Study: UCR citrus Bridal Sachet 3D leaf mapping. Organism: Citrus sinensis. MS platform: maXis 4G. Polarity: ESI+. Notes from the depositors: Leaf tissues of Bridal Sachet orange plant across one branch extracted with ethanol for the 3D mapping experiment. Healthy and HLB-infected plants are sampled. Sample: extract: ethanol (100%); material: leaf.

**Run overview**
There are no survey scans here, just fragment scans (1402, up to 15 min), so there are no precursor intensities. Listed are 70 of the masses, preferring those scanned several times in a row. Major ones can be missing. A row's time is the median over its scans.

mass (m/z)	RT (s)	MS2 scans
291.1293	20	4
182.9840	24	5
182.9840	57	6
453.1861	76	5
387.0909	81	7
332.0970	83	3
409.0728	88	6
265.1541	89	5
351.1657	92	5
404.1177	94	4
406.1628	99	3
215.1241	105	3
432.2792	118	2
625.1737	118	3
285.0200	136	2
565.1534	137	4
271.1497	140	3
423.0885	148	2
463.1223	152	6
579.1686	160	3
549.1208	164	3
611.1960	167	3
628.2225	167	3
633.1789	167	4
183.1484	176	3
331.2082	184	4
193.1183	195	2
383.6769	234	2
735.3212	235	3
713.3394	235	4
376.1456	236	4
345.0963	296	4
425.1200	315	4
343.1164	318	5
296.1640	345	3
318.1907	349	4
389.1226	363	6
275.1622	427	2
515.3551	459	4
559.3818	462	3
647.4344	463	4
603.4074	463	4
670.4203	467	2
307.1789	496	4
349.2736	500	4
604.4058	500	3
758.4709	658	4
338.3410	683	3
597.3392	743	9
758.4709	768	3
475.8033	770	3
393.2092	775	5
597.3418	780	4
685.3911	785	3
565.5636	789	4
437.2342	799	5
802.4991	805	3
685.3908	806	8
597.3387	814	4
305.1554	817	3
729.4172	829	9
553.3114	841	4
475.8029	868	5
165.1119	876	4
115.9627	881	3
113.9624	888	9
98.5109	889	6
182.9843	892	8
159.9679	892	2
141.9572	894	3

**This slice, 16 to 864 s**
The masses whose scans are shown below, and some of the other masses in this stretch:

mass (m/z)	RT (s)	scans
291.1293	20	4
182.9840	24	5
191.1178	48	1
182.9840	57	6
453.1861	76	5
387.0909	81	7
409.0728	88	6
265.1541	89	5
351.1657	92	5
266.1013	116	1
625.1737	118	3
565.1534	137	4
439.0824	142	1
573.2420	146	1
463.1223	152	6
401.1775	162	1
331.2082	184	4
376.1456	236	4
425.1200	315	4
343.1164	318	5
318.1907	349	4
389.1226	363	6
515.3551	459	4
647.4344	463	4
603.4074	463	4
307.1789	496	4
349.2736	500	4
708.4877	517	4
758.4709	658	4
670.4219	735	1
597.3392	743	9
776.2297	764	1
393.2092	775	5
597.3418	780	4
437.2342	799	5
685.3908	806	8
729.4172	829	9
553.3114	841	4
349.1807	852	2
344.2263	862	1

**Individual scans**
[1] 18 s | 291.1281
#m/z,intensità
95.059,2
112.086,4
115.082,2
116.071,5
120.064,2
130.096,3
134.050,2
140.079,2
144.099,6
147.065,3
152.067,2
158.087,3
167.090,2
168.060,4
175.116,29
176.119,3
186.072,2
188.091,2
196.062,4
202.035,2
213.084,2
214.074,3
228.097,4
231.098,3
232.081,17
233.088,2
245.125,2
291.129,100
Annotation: C10H19N4O6+; most likely C10H18N4O6 as [M+H]+. No structure assigned. This scan alone may not settle the call.
Ranked candidates for C10H18N4O6 [M+H]+: NC(N)=NCCCC(NC(CC(=O)O)C(=O)O)C(=O)O, p=0.18 | Argininosuccinic acid, N=C(NCCCC(N)C(=O)O)NC(CC(=O)O)C(=O)O, p=0.08 | N2-(3-Carboxy-2-hydroxy-1-oxopropyl)arginine, N=C(N)NCCCC(NC(=O)C(O)CC(=O)O)C(=O)O, p=0.04 | N=C(N)NCCCC(NC(=O)CC(O)C(=O)O)C(=O)O, p=0.03 | other, p=0.67
Peak assignments: 95.059 C5H7N2+ | 112.086 C5H10N3+ | 116.071 C5H10NO2+ | 120.064 C4H10NO3+ | 130.096 C5H12N3O+ | 167.090 C6H15O5+ | 168.060 C3H10N3O5+ | 186.072 C3H12N3O6+ | 188.091 C8H14NO4+ | 202.035 C7H8NO6+ | 213.084 C4H13N4O6+ | 228.097 C9H14N3O4+ | 231.098 C9H15N2O5+ | 232.081 C9H14NO6+ | 233.088 C7H13N4O5+ | 245.125 C9H17N4O4+ | 291.129 precursor

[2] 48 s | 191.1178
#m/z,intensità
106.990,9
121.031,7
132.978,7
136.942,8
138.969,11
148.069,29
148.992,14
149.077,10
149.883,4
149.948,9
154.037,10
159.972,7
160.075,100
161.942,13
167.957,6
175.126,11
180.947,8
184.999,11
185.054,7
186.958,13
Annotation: Ion formula C11H15N2O+; adduct and structure open. This scan alone may not settle the call.

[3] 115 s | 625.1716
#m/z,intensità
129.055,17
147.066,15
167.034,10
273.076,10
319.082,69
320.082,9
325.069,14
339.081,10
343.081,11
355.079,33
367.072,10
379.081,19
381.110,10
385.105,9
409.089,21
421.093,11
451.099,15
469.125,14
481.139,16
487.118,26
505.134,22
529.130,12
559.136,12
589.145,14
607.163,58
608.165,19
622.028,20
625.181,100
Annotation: Tentative formulas, best first: C35H29O11+ 0.61; C30H34NaO11S+ 0.09. Top candidate: [M+H]+ of C35H28O11. If C35H29O11+: assigned ions: 607.163 C35H27O10+, 589.145 C35H25O9+, 559.136 C34H23O8+, 529.130 C33H21O7+, 481.139 C33H21O4+, 469.125 C28H21O7+, 451.099 C24H19O9+, 421.093 C23H17O8+, 409.089 C22H17O8+, 385.105 C24H17O5+, 381.110 C25H17O4+, 379.081 C21H15O7+, 355.079 C19H15O7+, 343.081 C18H15O7+, 325.069 C18H13O6+, 319.082 C16H15O7+, 273.076 C15H13O5+, 167.034 C8H7O4+, 147.066 C6H11O4+, 129.055 C6H9O3+. Mass differences fit H2O to 607.163, 2 H2O to 589.145.

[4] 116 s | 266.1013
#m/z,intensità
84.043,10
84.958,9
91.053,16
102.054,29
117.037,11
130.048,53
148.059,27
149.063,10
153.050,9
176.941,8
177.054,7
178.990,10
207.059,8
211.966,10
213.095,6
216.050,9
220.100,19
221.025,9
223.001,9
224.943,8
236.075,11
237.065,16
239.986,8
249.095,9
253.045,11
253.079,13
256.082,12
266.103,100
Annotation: C13H16NO5+; most likely C13H15NO5 as [M+H]+. No structure assigned.

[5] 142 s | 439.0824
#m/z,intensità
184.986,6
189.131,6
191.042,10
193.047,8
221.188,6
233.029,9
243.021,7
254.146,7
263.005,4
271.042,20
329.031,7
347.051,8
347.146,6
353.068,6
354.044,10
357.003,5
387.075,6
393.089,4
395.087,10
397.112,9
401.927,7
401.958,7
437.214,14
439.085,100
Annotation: Ion formula C17H20NaO12+; adduct and structure open. Another ion of the same compound would help confirm this.

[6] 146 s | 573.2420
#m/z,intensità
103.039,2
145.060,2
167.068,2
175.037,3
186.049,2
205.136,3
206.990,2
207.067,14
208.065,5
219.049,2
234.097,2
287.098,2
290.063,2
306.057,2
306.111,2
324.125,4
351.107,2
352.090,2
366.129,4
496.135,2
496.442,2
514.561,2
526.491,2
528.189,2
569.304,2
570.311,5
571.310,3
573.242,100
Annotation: Tentative composition C29H37N2O10+. This scan alone may not settle the call.
Peak assignments: 103.039 C4H7O3+ | 145.060 C5H9N2O3+ | 175.037 C10H7O3+ | 219.049 C8H11O7+ | 234.097 C9H16NO6+ | 290.063 C14H12NO6+ | 306.111 C19H16NO3+ | 324.125 C12H22NO9+ | 351.107 C17H19O8+ | 528.189 C27H30NO10+ | 573.242 precursor

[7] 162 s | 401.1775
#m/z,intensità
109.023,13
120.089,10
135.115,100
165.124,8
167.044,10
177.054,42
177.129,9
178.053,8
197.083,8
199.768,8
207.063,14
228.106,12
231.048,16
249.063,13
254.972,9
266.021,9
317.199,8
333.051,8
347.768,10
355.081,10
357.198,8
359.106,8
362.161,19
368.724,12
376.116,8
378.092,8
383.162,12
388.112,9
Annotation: C19H29O9+; most likely C19H28O9 as [M+H]+. No structure assigned. This scan alone may not settle the call.
Peak assignments: 135.115 C10H15+ | 177.054 C10H9O3+ | 207.063 C11H11O4+ | 231.048 C9H11O7+

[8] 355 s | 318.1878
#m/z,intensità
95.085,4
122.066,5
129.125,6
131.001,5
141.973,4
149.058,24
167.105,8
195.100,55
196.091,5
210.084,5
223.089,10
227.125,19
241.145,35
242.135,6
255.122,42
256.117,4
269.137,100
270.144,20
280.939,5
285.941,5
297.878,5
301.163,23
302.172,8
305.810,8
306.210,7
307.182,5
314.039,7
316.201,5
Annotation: C15H28NO6+; most likely C15H24O6 as [M+NH4]+. No structure assigned. This scan alone may not settle the call.
Peak assignments: 95.085 C7H11+ | 167.105 C10H15O2+ | 227.125 C12H19O4+ | 255.122 C13H19O5+ | 256.117 C12H18NO5+ | 269.137 C14H21O5+ | 301.163 C15H25O6+

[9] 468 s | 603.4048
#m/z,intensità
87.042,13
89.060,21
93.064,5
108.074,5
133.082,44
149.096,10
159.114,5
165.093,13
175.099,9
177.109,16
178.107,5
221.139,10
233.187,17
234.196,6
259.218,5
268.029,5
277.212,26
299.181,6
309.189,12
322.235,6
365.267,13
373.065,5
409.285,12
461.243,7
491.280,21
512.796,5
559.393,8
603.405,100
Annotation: Ion formula C32H59O10+; adduct and structure open. This scan alone may not settle the call.

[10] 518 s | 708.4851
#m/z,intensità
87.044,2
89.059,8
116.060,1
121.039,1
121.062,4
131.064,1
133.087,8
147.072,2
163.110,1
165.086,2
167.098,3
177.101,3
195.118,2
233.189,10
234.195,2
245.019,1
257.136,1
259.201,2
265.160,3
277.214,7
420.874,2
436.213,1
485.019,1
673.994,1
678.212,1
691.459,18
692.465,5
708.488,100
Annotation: C36H70NO12+; most likely C36H66O12 as [M+NH4]+. No structure assigned. This scan alone may not settle the call.
Ranked candidates for C36H66O12 [M+NH4]+: Octoxynol-11, CC(C)(C)CC(C)(C)c1ccc(OCCOCCOCCOCCOCCOCCOCCOCCOCCOCCOCCO)cc1, p=0.20 | CCCCCCCCc1ccc(OCCOCCOCCOCCOCCOCCOCCOCCOCCOCCOCCO)cc1, p=0.12 | other, p=0.68
Peak assignments: 87.044 C4H7O2+ | 89.059 C4H9O2+ | 133.087 C6H13O3+ | 163.110 C11H15O+ | 195.118 C15H15+ | 233.189 C16H25O+ | 257.136 C13H21O5+ | 265.160 C19H21O+ | 277.214 C18H29O2+ | 436.213 C19H34NO10+ | 691.459 C36H67O12+ | 708.488 precursor

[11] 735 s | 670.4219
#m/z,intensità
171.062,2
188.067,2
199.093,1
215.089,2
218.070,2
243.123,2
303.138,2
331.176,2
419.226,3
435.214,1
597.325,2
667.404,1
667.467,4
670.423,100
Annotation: Ion formula C28H64NO16+; adduct and structure open. Another ion of the same compound would help confirm this.

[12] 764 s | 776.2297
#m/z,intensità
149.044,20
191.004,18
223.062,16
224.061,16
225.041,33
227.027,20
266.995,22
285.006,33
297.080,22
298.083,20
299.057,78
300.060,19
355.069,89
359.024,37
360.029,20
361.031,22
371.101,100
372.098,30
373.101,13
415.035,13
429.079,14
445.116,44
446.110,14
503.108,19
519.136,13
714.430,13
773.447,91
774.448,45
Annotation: Reads as siloxane background ion.

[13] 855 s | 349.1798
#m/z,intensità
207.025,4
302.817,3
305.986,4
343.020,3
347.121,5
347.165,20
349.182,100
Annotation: Tentative formulas, best first: C23H25O3+ 0.10.

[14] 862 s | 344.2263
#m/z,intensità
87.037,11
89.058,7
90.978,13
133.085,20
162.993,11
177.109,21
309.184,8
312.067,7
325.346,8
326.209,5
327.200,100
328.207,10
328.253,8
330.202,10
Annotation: Likely heptaethylene glycol, OCCOCCOCCOCCOCCOCCOCCO (C14H30O8, [M+NH4]+). This scan alone may not settle the call.
Ranked candidates for C14H30O8 [M+NH4]+: heptaethylene glycol, OCCOCCOCCOCCOCCOCCOCCO, p=0.75 | other, p=0.25
Peak assignments: 89.058 C4H9O2+ (piece *CCOCCO) | 133.085 C6H13O3+ (piece *CCOCCOCCO) | 327.200 C14H31O8+

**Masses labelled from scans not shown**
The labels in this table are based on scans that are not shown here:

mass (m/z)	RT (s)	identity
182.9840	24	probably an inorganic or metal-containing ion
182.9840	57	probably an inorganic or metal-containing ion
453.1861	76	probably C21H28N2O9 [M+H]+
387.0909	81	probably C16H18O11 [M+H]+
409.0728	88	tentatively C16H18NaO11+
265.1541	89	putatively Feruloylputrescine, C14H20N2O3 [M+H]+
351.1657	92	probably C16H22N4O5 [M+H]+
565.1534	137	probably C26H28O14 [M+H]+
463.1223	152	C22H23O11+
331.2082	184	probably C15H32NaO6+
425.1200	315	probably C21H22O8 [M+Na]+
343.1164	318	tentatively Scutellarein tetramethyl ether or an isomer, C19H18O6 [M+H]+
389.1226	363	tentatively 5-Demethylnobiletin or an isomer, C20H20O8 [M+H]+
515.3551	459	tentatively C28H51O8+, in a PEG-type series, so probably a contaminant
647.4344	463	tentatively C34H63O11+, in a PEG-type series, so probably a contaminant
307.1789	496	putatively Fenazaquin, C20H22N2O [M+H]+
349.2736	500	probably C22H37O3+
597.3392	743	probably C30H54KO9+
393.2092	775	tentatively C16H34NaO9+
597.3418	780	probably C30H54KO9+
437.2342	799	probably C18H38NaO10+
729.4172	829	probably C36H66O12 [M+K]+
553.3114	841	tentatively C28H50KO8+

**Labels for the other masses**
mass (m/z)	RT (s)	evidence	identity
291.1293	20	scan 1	probably C10H18N4O6 [M+H]+
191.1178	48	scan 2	probably C11H15N2O+
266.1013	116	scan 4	probably C13H15NO5 [M+H]+
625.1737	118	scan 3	unknown
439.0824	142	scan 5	probably C17H20NaO12+
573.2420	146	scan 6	tentatively C29H37N2O10+
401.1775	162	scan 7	probably C19H28O9 [M+H]+
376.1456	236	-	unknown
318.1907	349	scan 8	probably C15H24O6 [M+NH4]+
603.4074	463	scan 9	probably C32H59O10+, in a PEG-type series, so probably a contaminant
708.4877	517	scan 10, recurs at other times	probably C36H66O12 [M+NH4]+ (perhaps background, or a peak's tail)
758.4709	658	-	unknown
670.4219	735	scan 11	probably C28H64NO16+, in a PEG-type series, so probably a contaminant
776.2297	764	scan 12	probably a siloxane background ion
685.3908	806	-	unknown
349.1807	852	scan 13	unknown
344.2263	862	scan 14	likely heptaethylene glycol, C14H30O8 [M+NH4]+, usually a lab contaminant